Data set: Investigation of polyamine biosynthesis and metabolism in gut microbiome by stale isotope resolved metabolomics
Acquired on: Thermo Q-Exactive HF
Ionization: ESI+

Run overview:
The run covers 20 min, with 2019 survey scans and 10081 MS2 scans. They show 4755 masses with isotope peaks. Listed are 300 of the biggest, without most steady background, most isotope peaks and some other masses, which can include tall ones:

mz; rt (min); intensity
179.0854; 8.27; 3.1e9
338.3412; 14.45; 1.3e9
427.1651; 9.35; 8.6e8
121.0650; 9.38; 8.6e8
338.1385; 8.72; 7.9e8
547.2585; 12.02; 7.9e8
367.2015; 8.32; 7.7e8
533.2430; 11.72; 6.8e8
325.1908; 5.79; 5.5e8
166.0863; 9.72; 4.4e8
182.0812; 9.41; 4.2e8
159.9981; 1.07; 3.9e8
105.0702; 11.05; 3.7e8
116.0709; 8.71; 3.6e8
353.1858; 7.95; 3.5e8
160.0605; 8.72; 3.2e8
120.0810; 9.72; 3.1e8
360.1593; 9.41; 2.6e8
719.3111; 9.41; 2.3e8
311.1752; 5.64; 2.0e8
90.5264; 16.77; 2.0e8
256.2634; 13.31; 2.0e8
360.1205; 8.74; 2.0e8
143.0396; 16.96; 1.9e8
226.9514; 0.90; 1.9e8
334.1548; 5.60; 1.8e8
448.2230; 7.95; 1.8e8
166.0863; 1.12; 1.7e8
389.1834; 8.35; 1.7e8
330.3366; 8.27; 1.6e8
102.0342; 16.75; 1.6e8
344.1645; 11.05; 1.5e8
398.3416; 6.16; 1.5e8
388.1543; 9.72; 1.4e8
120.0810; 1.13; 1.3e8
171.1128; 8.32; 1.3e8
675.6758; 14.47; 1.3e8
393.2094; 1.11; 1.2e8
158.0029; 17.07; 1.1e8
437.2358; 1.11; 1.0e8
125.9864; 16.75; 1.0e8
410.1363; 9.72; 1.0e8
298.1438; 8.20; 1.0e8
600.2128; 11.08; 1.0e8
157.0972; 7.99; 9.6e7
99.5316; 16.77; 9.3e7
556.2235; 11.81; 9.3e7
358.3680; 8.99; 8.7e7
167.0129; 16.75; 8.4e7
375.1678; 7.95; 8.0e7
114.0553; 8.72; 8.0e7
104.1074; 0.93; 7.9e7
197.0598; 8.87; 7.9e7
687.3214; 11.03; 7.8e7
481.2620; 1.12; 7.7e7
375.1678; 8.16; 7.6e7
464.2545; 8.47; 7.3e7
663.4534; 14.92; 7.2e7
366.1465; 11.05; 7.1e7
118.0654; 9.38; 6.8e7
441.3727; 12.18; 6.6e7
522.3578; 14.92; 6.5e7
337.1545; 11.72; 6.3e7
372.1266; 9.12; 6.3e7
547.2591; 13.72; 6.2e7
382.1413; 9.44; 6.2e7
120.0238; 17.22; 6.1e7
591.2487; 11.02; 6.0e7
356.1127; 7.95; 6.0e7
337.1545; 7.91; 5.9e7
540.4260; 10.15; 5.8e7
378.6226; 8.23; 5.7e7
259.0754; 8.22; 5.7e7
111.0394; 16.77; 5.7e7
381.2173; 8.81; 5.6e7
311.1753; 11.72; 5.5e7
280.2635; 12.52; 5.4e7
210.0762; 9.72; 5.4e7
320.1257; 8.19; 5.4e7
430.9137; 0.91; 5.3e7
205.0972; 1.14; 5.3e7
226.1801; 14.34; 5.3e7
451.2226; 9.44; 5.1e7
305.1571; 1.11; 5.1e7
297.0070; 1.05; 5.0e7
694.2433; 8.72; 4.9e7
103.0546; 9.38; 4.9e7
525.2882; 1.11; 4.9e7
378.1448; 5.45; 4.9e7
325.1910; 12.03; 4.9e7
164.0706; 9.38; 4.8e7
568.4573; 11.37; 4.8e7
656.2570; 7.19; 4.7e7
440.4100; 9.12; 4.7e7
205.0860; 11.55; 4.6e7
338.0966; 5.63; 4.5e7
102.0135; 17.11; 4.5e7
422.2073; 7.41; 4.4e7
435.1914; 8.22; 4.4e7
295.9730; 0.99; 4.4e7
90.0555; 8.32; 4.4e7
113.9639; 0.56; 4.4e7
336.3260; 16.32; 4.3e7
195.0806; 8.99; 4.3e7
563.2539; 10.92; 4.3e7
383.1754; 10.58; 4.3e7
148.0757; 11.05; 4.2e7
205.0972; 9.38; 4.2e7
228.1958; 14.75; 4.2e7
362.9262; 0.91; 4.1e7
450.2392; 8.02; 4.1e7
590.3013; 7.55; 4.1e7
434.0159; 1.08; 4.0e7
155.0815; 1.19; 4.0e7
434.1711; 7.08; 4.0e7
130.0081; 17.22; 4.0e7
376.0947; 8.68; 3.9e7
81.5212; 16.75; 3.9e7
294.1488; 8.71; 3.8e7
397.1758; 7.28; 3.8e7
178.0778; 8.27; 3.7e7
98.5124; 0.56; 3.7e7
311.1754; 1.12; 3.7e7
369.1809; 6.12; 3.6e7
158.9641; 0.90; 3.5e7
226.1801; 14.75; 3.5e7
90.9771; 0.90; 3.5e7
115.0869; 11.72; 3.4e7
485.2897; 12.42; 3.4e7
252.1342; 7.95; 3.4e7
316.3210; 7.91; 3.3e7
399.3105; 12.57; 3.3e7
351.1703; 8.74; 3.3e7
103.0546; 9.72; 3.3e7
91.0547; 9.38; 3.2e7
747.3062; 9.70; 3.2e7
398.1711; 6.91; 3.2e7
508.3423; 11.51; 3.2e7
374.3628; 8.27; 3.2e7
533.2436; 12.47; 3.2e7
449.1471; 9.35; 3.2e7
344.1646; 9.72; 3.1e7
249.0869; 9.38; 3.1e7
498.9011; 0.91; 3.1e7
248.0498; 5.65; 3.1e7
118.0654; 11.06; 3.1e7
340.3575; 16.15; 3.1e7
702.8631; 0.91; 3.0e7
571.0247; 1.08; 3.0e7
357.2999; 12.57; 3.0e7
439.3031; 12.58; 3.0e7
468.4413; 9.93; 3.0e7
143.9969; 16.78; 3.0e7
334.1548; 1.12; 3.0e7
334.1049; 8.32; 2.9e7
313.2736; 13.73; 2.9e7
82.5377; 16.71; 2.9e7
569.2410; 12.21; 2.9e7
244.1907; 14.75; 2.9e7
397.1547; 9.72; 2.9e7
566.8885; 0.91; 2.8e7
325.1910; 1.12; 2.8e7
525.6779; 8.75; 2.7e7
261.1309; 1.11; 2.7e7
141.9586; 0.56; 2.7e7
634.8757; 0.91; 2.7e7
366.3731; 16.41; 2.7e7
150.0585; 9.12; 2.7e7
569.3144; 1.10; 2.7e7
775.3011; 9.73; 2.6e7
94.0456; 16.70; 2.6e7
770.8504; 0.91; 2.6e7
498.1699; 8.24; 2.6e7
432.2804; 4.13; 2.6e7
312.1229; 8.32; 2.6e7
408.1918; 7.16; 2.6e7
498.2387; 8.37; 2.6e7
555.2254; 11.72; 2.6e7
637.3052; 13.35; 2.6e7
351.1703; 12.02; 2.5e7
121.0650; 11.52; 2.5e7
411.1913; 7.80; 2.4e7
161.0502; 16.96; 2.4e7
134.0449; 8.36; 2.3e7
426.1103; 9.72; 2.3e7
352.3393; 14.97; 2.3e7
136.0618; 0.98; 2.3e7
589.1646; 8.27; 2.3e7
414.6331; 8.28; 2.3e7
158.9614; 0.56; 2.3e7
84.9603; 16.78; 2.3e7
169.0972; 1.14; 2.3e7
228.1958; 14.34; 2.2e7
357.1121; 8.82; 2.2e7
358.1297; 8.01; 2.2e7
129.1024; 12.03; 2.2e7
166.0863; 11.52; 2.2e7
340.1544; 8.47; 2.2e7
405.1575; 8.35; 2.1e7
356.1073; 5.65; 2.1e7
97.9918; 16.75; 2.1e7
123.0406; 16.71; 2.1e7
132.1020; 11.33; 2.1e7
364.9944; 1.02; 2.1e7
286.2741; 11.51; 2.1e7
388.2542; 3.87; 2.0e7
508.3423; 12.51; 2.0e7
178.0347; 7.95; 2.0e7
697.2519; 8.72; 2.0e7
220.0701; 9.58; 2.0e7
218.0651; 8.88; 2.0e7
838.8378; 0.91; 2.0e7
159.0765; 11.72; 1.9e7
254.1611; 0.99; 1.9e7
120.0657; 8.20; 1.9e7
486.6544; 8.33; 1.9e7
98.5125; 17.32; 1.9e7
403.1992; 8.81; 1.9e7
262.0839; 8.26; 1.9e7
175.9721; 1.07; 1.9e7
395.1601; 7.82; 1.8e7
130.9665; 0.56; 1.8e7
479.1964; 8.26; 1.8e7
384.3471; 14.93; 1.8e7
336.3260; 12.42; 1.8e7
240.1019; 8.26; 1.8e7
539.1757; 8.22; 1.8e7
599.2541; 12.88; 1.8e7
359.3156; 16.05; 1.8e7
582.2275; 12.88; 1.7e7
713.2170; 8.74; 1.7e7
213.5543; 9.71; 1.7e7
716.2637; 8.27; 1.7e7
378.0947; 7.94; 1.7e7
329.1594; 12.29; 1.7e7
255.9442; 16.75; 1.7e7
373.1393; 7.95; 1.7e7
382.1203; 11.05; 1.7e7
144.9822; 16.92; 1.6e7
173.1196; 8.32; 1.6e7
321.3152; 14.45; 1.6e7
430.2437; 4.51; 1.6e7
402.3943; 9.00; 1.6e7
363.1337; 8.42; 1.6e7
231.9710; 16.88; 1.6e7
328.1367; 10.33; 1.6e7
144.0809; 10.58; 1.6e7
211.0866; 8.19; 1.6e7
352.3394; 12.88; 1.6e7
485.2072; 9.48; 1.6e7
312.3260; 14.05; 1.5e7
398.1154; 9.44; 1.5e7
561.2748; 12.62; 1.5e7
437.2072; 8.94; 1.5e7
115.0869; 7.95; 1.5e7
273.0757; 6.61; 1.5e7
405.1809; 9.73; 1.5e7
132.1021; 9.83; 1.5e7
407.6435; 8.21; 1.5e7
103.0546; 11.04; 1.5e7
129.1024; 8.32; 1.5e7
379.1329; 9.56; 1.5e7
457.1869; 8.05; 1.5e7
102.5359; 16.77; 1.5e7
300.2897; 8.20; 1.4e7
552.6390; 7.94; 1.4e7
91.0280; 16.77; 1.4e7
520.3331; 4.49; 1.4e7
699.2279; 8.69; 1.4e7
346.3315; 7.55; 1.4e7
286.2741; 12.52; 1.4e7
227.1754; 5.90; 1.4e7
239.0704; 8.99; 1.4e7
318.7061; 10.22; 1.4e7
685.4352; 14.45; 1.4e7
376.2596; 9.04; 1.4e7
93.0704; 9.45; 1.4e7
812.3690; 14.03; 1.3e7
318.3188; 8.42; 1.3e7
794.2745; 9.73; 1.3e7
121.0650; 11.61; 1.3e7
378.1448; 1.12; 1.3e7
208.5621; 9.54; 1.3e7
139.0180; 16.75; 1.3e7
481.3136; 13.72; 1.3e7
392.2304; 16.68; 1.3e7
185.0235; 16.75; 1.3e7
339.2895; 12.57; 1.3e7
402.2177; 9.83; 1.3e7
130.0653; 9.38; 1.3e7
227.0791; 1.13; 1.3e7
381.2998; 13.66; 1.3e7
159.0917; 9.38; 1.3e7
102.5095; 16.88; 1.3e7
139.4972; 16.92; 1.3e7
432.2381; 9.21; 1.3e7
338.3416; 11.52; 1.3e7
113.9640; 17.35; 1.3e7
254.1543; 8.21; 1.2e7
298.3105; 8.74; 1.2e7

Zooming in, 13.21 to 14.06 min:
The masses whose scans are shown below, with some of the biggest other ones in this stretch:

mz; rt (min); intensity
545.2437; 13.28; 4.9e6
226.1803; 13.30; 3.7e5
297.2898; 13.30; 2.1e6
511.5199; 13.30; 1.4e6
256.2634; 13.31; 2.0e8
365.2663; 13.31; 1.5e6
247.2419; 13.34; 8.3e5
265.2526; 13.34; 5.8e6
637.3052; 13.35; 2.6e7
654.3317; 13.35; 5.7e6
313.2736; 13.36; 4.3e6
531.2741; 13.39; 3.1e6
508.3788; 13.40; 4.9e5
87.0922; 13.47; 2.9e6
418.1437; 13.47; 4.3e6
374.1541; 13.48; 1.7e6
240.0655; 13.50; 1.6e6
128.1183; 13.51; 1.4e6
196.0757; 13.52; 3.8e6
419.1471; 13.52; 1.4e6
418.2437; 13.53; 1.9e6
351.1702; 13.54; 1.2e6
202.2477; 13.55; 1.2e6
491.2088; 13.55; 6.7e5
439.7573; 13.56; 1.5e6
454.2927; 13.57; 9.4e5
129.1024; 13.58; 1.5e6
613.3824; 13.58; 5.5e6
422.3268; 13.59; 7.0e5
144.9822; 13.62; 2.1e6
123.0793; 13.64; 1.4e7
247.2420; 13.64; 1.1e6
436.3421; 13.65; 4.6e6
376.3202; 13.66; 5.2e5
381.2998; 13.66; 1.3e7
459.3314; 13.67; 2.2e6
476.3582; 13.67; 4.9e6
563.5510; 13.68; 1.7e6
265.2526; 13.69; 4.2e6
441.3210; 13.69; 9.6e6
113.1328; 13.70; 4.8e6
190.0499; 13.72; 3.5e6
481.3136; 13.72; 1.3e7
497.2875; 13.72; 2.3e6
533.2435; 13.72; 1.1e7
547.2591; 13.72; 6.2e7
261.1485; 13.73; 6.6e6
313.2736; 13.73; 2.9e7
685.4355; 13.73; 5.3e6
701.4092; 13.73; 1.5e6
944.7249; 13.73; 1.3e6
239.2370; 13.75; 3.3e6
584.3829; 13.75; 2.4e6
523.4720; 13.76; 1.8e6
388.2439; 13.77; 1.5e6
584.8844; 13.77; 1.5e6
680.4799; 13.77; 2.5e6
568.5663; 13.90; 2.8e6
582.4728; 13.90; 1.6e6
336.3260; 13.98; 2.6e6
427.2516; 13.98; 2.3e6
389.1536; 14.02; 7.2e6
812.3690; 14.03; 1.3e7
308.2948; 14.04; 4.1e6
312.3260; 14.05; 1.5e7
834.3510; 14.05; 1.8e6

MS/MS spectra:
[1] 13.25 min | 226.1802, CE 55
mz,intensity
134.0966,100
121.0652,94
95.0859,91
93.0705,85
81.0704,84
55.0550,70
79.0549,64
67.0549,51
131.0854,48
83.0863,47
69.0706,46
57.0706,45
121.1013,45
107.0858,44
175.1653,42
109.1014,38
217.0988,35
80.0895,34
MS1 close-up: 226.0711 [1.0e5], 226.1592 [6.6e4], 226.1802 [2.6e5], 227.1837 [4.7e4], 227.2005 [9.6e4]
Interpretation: Ion formula C13H24NO2+; adduct and structure open.
Fragment ions: 131.0854 = C10H11+ | 121.1013 = C9H13+ | 121.0652 = C8H9O+ | 109.1014 = C8H13+ | 107.0858 = C8H11+ | 95.0859 = C7H11+ | 93.0705 = C7H9+ | 83.0863 = C6H11+ | 81.0704 = C6H9+ | 79.0549 = C6H7+ | 69.0706 = C5H9+ | 67.0549 = C5H7+ | 57.0706 = C4H9+ | 55.0550 = C4H7+

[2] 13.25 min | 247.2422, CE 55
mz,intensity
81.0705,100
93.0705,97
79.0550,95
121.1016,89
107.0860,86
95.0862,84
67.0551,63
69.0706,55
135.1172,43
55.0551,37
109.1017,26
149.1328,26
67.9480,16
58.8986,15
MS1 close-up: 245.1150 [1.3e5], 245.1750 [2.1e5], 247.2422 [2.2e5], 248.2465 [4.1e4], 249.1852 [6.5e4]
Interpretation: Ion formula C18H31+; adduct and structure open.
Structure candidates, most likely first: 19% octadeca-3,6,9,12-tetraene, CCC=CCC=CCC=CCC=CCCCCC as [M+H]+ | 7% octadeca-7,9,12-trien-6-ol, CCCCCC=CCC=CC=CC(O)CCCCC as [M+H-H2O]+ | 74% not listed
Fragment ions: 149.1328 = C11H17+ | 135.1172 = C10H15+ | 121.1016 = C9H13+ | 109.1017 = C8H13+ | 107.0860 = C8H11+ | 95.0862 = C7H11+ | 93.0705 = C7H9+ | 81.0705 = C6H9+ | 79.0550 = C6H7+ | 69.0706 = C5H9+ | 67.0551 = C5H7+ | 55.0551 = C4H7+

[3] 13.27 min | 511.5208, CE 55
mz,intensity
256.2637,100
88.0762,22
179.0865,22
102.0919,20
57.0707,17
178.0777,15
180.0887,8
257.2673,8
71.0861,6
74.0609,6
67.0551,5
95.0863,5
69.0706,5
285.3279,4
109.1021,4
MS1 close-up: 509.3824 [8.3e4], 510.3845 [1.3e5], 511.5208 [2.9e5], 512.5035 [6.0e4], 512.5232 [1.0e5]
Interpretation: Ion formula C32H67N2O2+; adduct and structure open.
Fragment ions: 285.3279 = C18H41N2+ | 256.2637 = C16H34NO+ | 109.1021 = C8H13+ | 102.0919 = C5H12NO+ | 95.0863 = C7H11+ | 88.0762 = C4H10NO+ | 74.0609 = C3H8NO+ | 71.0861 = C5H11+ | 69.0706 = C5H9+ | 67.0551 = C5H7+ | 57.0707 = C4H9+

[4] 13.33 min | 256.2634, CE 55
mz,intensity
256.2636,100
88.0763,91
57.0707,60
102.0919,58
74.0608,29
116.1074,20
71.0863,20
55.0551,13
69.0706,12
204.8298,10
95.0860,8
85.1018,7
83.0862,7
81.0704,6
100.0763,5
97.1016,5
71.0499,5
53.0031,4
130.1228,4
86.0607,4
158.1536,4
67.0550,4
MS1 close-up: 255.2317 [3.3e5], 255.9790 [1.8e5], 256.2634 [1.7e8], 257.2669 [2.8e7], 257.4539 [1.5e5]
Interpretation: Ion formula C16H34NO+; adduct and structure open. Likely class: Fatty Acyls. Possibly formed in the source.
Fragment ions: 256.2636 = precursor | 158.1536 = C9H20NO+ | 130.1228 = C7H16NO+ | 116.1074 = C6H14NO+ | 102.0919 = C5H12NO+ | 100.0763 = C5H10NO+ | 97.1016 = C7H13+ | 95.0860 = C7H11+ | 88.0763 = C4H10NO+ | 86.0607 = C4H8NO+ | 85.1018 = C6H13+ | 83.0862 = C6H11+ | 81.0704 = C6H9+ | 74.0608 = C3H8NO+ | 71.0863 = C5H11+ | 71.0499 = C4H7O+ | 69.0706 = C5H9+ | 67.0550 = C5H7+ | 57.0707 = C4H9+ | 55.0551 = C4H7+

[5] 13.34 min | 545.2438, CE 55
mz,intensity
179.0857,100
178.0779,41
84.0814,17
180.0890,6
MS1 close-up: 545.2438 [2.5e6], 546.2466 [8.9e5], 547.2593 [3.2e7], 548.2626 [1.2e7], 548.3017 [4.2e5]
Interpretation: Best formula C25H30F2N8O4 as [M+H]+; not identified further.
Fragment ions: 178.0779 = C9H9FN3+ | 84.0814 = C5H10N+

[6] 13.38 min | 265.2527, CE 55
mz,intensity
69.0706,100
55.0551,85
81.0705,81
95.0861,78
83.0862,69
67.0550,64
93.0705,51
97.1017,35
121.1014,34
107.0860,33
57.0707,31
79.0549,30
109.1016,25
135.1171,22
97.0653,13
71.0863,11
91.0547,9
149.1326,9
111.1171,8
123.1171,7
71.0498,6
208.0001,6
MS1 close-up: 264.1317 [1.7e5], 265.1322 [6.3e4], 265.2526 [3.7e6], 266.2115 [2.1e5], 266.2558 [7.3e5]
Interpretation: [M+H-H2O]+ of FA 18:1, C18H34O2; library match, given at the level the spectrum supports. (fatty acid).
Fragment ions: 149.1326 = C11H17+ | 135.1171 = C10H15+ | 123.1171 = C9H15+ | 121.1014 = C9H13+ | 111.1171 = C8H15+ | 109.1016 = C8H13+ | 107.0860 = C8H11+ | 97.1017 = C7H13+ | 97.0653 = C6H9O+ | 95.0861 = C7H11+ | 93.0705 = C7H9+ | 91.0547 = C7H7+ | 83.0862 = C6H11+ | 81.0705 = C6H9+ | 79.0549 = C6H7+ | 71.0863 = C5H11+ | 71.0498 = C4H7O+ | 69.0706 = C5H9+ | 67.0550 = C5H7+ | 57.0707 = C4H9+ | 55.0551 = C4H7+

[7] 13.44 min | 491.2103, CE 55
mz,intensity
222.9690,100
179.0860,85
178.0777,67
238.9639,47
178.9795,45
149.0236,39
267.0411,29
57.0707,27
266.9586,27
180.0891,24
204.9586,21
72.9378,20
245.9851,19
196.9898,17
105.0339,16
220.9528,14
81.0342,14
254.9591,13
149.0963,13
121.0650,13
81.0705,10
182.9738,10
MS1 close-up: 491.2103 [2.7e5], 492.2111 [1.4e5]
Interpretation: Small ions: 149.0963 C10H13O+, 149.0236 C8H5O3+, 121.0650 C8H9O+, 81.0705 C6H9+, 81.0342 C5H5O+. No formula scored well. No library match.

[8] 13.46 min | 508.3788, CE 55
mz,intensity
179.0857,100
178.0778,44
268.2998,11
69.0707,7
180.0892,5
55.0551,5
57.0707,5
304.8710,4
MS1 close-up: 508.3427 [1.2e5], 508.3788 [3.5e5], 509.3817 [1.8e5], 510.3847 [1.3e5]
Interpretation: Best ion formula, uncertain: C33H50NO3+.
Fragment ions: 179.0857 = C14H11+ | 178.0778 = C14H10+• | 69.0707 = C5H9+ | 57.0707 = C4H9+ | 55.0551 = C4H7+

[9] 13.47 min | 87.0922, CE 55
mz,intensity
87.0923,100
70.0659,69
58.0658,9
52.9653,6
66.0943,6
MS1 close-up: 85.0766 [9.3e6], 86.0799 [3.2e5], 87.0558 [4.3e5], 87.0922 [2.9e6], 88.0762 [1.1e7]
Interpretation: Likely formula C4H10N2 ([M+H]+, ion C4H11N2+).
Structure candidates for C4H10N2 [M+H]+, most likely first: 11% 2-methylprop-1-ene-1,1-diamine, CC(C)=C(N)N | 4% 1-imino-2-methylpropan-2-amine, CC(C)(N)C=N | 4% but-3-ene-1,1-diamine, C=CCC(N)N | 4% 2-(methylideneamino)propan-2-amine, C=NC(C)(C)N | 3% pyrrolidin-3-amine, NC1CCNC1 | 74% not listed
Fragment ions: 87.0923 = precursor | 70.0659 = C4H8N+ | 58.0658 = C3H8N+

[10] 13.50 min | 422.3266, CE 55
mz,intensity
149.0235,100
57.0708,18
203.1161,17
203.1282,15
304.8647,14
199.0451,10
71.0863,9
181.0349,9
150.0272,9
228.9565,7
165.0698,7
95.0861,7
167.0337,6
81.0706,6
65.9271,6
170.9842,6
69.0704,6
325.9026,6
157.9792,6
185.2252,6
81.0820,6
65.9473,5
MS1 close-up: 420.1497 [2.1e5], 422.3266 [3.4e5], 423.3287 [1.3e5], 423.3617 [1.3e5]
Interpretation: Ion formula C25H44NO4+; adduct and structure open. Likely class: Benzene and substituted derivatives.
Fragment ions: 203.1282 = C10H19O4+ | 167.0337 = C8H7O4+ | 165.0698 = C13H9+ | 149.0235 = C8H5O3+ | 95.0861 = C7H11+ | 81.0706 = C6H9+ | 71.0863 = C5H11+ | 69.0704 = C5H9+ | 57.0708 = C4H9+

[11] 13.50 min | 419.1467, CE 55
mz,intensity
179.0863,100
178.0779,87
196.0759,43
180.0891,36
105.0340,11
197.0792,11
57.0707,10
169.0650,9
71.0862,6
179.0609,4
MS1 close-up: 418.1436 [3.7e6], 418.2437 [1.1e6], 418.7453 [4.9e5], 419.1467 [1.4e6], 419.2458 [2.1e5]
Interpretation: Likely formula C28H19NO3 ([M+H]+, ion C28H20NO3+). What was isolated is the M+1 isotope of that ion.

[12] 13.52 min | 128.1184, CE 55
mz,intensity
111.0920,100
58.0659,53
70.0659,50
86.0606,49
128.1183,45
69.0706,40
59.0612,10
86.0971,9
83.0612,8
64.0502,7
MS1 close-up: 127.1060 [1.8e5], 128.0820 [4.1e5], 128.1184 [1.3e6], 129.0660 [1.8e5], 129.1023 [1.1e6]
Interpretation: Ion formula C6H14N3+; adduct and structure open.
Structure candidates for C6H13N3 [M+H]+, most likely first: 5% 3-(3-aminopropylamino)propanenitrile, N#CCCNCCCN | 5% (2-methyl-1,4,5,6-tetrahydropyrimidin-6-yl)methanamine, CC1=NCCC(CN)N1 | 90% not listed
Fragment ions: 128.1183 = precursor | 111.0920 = C6H11N2+ | 86.0971 = C5H12N+ | 83.0612 = C4H7N2+ | 70.0659 = C4H8N+ | 69.0706 = C5H9+ | 59.0612 = C2H7N2+ | 58.0659 = C3H8N+

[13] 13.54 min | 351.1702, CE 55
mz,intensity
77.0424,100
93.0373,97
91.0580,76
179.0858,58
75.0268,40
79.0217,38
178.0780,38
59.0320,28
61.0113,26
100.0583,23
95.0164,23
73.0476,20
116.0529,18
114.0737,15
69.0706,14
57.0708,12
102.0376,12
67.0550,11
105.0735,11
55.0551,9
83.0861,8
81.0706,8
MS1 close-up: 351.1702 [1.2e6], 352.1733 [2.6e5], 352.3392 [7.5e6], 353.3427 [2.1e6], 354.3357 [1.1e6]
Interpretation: Small ions: 83.0861 C6H11+, 81.0706 C6H9+. Candidate ion formulas, none certain: C13H27N4O5S+, score 0.09. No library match.

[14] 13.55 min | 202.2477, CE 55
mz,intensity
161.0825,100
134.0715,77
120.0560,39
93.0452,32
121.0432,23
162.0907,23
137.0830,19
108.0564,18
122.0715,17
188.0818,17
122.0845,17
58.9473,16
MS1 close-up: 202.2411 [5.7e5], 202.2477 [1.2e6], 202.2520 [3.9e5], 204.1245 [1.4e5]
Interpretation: No formula scored well. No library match.

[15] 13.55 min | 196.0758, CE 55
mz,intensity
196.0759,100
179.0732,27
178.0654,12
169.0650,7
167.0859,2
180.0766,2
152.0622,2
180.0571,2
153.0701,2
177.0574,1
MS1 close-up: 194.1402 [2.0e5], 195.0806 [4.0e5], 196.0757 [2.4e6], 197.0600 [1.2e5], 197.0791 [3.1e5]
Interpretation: Likely formula C13H9NO ([M+H]+, ion C13H10NO+).
Structure candidates for C13H9NO [M+H]+, most likely first: 49% N-fluoren-9-ylidenehydroxylamine, ON=C1c2ccccc2-c2ccccc21 | 3% 5-oxidophenanthridin-5-ium, [O-][n+]1cc2ccccc2c2ccccc21 | 48% not listed
Fragment ions: 196.0759 = precursor | 179.0732 = C13H9N+• | 178.0654 = C13H8N+ | 169.0650 = C12H9O+ | 153.0701 = C12H9+

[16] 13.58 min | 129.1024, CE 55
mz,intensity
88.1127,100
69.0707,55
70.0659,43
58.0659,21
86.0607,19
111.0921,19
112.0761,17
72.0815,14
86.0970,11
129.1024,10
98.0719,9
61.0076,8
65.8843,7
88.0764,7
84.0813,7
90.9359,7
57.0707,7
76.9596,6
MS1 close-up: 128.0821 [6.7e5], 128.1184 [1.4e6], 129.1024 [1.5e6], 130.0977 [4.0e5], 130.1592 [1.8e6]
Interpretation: Ion formula C6H13N2O+; adduct and structure open.
Structure candidates for C6H12N2O [M+H]+, most likely first: 34% 5-isocyanatopentan-1-amine, NCCCCCN=C=O | 5% piperidine-1-carboxamide, NC(=O)N1CCCCC1 | 4% 1,3-diazocan-2-one, O=C1NCCCCCN1 | 57% not listed
Fragment ions: 129.1024 = precursor | 112.0761 = C6H10NO+ | 111.0921 = C6H11N2+ | 88.0764 = C4H10NO+ | 86.0970 = C5H12N+ | 86.0607 = C4H8NO+ | 84.0813 = C5H10N+ | 72.0815 = C4H10N+ | 70.0659 = C4H8N+ | 69.0707 = C5H9+ | 58.0659 = C3H8N+ | 57.0707 = C4H9+

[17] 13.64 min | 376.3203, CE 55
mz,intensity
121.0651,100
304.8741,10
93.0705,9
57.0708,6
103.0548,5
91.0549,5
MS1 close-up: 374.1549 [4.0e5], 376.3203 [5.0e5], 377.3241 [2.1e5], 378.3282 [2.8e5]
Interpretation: Ion formula C24H42NO2+; adduct and structure open. Likely class: Phenols.
Fragment ions: 121.0651 = C8H9O+ | 103.0548 = C8H7+ | 93.0705 = C7H9+ | 91.0549 = C7H7+ | 57.0708 = C4H9+

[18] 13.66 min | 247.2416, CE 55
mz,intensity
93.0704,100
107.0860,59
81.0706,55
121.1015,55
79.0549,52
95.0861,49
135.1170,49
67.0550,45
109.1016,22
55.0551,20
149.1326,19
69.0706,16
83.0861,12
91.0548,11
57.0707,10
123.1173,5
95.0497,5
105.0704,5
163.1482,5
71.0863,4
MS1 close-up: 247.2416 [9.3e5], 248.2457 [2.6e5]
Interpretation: Ion formula C18H31+; adduct and structure open.
Structure candidates, most likely first: 11% octadeca-7,9,12-trien-6-ol, CCCCCC=CCC=CC=CC(O)CCCCC as [M+H-H2O]+ | 5% octadeca-9,12,15-trien-8-ol, CCC=CCC=CCC=CC(O)CCCCCCC as [M+H-H2O]+ | 3% octadeca-3,6,9,12-tetraene, CCC=CCC=CCC=CCC=CCCCCC as [M+H]+ | 81% not listed
Fragment ions: 163.1482 = C12H19+ | 149.1326 = C11H17+ | 135.1170 = C10H15+ | 123.1173 = C9H15+ | 121.1015 = C9H13+ | 109.1016 = C8H13+ | 107.0860 = C8H11+ | 105.0704 = C8H9+ | 95.0861 = C7H11+ | 93.0704 = C7H9+ | 91.0548 = C7H7+ | 83.0861 = C6H11+ | 81.0706 = C6H9+ | 79.0549 = C6H7+ | 71.0863 = C5H11+ | 69.0706 = C5H9+ | 67.0550 = C5H7+ | 57.0707 = C4H9+ | 55.0551 = C4H7+

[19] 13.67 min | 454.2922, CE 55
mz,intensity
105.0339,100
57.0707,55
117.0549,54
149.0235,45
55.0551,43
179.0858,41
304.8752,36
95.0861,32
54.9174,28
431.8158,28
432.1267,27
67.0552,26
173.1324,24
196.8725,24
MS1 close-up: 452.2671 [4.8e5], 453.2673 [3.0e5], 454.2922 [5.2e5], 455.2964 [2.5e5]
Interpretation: Best ion formula, uncertain: C21H45NO7P+. This scan alone may not settle the call.
Fragment ions: 179.0858 = C14H11+ | 173.1324 = C13H17+ | 149.0235 = C8H5O3+ | 117.0549 = C5H9O3+ | 105.0339 = C7H5O+ | 95.0861 = C7H11+ | 67.0552 = C5H7+ | 57.0707 = C4H9+ | 55.0551 = C4H7+

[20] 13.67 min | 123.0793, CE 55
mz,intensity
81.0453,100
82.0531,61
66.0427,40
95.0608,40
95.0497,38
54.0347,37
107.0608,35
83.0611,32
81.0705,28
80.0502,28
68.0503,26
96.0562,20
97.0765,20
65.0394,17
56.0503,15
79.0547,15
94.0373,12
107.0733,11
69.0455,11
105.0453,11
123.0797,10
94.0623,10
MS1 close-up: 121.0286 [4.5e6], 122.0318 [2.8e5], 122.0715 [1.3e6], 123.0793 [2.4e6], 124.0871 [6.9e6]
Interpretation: Small ions: 107.0608 C6H7N2+, 96.0562 C4H6N3+, 95.0608 C5H7N2+, 95.0497 C6H7O+, 83.0611 C4H7N2+, 81.0705 C6H9+, 81.0453 C4H5N2+, 80.0502 C5H6N+, 79.0547 C6H7+. No formula scored well. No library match.

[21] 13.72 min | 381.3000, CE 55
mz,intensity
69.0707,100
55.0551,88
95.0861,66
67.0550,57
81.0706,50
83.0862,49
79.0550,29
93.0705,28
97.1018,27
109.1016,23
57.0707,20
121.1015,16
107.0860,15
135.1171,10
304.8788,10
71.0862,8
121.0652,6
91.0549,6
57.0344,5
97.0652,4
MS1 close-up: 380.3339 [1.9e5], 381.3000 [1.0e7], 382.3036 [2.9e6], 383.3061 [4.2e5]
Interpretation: Best ion formula, uncertain: C23H41O4+.
Fragment ions: 135.1171 = C10H15+ | 121.1015 = C9H13+ | 121.0652 = C8H9O+ | 109.1016 = C8H13+ | 107.0860 = C8H11+ | 97.1018 = C7H13+ | 97.0652 = C6H9O+ | 95.0861 = C7H11+ | 93.0705 = C7H9+ | 91.0549 = C7H7+ | 83.0862 = C6H11+ | 81.0706 = C6H9+ | 79.0550 = C6H7+ | 71.0862 = C5H11+ | 69.0707 = C5H9+ | 67.0550 = C5H7+ | 57.0707 = C4H9+ | 57.0344 = C3H5O+ | 55.0551 = C4H7+

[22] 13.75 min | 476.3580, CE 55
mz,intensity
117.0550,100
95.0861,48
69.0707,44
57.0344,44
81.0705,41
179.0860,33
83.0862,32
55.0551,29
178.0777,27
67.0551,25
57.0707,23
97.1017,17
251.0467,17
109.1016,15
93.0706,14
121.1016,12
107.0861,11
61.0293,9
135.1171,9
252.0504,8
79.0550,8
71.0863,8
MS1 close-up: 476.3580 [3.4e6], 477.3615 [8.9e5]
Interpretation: Likely formula C25H46O7 ([M+NH4]+, ion C25H50NO7+).
Fragment ions: 179.0860 = C14H11+ | 178.0777 = C14H10+• | 135.1171 = C10H15+ | 121.1016 = C9H13+ | 117.0550 = C5H9O3+ | 109.1016 = C8H13+ | 107.0861 = C8H11+ | 97.1017 = C7H13+ | 95.0861 = C7H11+ | 93.0706 = C7H9+ | 83.0862 = C6H11+ | 81.0705 = C6H9+ | 79.0550 = C6H7+ | 71.0863 = C5H11+ | 69.0707 = C5H9+ | 67.0551 = C5H7+ | 61.0293 = C2H5O2+ | 57.0707 = C4H9+ | 57.0344 = C3H5O+ | 55.0551 = C4H7+

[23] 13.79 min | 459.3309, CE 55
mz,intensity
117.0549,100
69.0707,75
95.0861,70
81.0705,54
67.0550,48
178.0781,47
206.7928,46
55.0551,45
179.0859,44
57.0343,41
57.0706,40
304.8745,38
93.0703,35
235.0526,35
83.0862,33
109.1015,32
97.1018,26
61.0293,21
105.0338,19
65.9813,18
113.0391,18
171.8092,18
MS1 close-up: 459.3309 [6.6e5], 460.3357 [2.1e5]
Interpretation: Appears at about the same time as scan 22, and together they fit one molecule, C25H46O7, as [M+NH4]+ there and [M+H]+ here. From this scan alone: Small ions: 117.0549 C5H9O3+, 113.0391 C9H5+, 109.1015 C8H13+, 97.1018 C7H13+, 95.0861 C7H11+, 93.0703 C7H9+, 83.0862 C6H11+, 81.0705 C6H9+. No formula scored well. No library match.

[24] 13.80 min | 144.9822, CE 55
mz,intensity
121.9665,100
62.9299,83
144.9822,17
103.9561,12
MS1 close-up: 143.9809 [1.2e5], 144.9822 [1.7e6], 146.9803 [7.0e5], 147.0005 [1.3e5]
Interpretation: Likely inorganic or metal-containing ion. This scan alone may not settle the call.

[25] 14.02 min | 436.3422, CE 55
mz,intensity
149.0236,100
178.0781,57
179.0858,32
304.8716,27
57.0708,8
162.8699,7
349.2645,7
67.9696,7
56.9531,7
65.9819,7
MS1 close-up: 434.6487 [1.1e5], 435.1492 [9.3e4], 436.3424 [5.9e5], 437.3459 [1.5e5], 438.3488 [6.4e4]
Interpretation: Tentatively Diisononyl phthalate, CC(C)CCCCCCOC(=O)c1ccccc1C(=O)OCCCCCCC(C)C or a related isomer (C26H42O4, [M+NH4]+). Likely class: Benzene and substituted derivatives.
Structure candidates for C26H42O4 [M+NH4]+, most likely first: 47% Diisononyl phthalate, CC(C)CCCCCCOC(=O)c1ccccc1C(=O)OCCCCCCC(C)C | 7% Dinonyl phthalate, CCCCCCCCCOC(=O)c1ccccc1C(=O)OCCCCCCCCC | 6% Octyl decyl phthalate, CCCCCCCCCCOC(=O)c1ccccc1C(=O)OCCCCCCCC | 3% Di(2,6-dimethyl-4-heptyl) phthalate, CC(C)CC(CC(C)C)OC(=O)c1ccccc1C(=O)OC(CC(C)C)CC(C)C | 37% not listed
Fragment ions: 179.0858 = C14H11+ | 178.0781 = C14H10+• | 149.0236 = C8H5O3+ | 57.0708 = C4H9+

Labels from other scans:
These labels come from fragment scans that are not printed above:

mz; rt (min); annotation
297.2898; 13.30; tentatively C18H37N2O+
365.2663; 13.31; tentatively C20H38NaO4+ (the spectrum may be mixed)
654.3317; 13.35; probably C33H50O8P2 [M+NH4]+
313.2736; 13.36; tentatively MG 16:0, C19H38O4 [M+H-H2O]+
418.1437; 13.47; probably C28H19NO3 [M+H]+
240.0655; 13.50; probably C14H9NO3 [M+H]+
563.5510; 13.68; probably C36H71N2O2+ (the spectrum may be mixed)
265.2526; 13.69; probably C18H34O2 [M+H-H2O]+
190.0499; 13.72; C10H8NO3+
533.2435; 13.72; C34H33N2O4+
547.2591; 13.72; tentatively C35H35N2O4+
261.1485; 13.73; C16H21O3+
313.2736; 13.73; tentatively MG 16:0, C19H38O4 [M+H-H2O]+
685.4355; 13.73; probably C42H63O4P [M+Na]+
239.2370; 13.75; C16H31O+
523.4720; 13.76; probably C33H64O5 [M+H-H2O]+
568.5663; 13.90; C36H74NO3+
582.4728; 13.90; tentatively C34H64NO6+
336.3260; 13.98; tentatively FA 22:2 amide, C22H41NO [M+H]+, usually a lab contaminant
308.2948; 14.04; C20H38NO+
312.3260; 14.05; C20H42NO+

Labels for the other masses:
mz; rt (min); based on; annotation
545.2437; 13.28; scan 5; probably C25H30F2N8O4 [M+H]+
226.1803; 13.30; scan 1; C13H24NO2+
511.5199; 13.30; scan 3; C32H67N2O2+
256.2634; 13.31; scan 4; C16H34NO+
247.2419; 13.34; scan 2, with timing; probably [M+H-2H2O]+ of the molecule that gives 265.2526 (putatively FA 18:1)
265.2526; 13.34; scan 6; putatively FA 18:1, C18H34O2 [M+H-H2O]+
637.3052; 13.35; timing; probably [M+H]+ of the molecule that gives 654.3317 (C33H50O8P2)
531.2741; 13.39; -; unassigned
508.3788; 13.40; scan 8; tentatively C33H50NO3+
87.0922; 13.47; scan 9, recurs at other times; probably C4H10N2 [M+H]+ (perhaps background, or a peak's tail)
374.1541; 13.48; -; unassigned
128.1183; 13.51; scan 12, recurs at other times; C6H14N3+ (perhaps background, or a peak's tail)
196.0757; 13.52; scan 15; probably C13H9NO [M+H]+
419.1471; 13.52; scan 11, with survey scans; probably an isotope peak of 418.1437
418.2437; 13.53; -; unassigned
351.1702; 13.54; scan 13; unassigned
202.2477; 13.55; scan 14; unassigned
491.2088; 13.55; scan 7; unassigned
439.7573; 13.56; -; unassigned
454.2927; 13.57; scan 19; tentatively C21H45NO7P+
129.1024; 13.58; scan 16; C6H13N2O+
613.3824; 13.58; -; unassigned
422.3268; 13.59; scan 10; C25H44NO4+
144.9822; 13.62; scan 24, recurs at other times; probably an inorganic or metal-containing ion (perhaps background, or a peak's tail)
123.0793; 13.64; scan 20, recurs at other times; unassigned (perhaps background, or a peak's tail)
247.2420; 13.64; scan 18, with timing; probably [M+H-2H2O]+ of the molecule that gives 265.2526 (C18H34O2)
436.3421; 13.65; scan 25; tentatively Diisononyl phthalate or an isomer, C26H42O4 [M+NH4]+, usually a lab contaminant
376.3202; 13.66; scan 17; C24H42NO2+
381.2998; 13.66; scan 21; tentatively C23H41O4+
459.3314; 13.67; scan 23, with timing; probably [M+H]+ of the molecule that gives 476.3582 (C25H46O7)
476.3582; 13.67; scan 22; probably C25H46O7 [M+NH4]+
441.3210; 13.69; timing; probably [M+H-H2O]+ of the molecule that gives 476.3582 (C25H46O7)
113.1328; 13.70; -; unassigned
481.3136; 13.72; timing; probably [M+Na]+ of the molecule that gives 476.3582 (C25H46O7)
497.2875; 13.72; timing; probably [M+K]+ of the molecule that gives 476.3582 (C25H46O7)
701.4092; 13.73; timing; probably [M+K]+ of the molecule that gives 685.4355 (C42H63O4P)
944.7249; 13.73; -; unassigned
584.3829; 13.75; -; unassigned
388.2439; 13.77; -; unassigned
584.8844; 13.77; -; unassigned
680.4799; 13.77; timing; probably [M+NH4]+ of the molecule that gives 685.4355 (C42H63O4P)
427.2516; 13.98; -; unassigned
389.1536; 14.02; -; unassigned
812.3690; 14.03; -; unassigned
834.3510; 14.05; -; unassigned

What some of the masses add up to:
- At 13.34 min, 2 masses probably come from one molecule, putatively FA 18:1 (C18H34O2): 265.2526 [M+H-H2O]+ and 247.2419 [M+H-2H2O]+.
- At 13.35 min, 2 masses probably come from one molecule, C33H50O8P2: 654.3317 [M+NH4]+ and 637.3052 [M+H]+.
- At 13.67 min, 5 masses probably come from one molecule, C25H46O7: 476.3582 [M+NH4]+, 459.3314 [M+H]+, 481.3136 [M+Na]+, 497.2875 [M+K]+ and 441.3210 [M+H-H2O]+.
- At 13.69 min, 2 masses probably come from one molecule, C18H34O2: 265.2526 [M+H-H2O]+ and 247.2420 [M+H-2H2O]+.
- At 13.73 min, 3 masses probably come from one molecule, C42H63O4P: 685.4355 [M+Na]+, 680.4799 [M+NH4]+ and 701.4092 [M+K]+.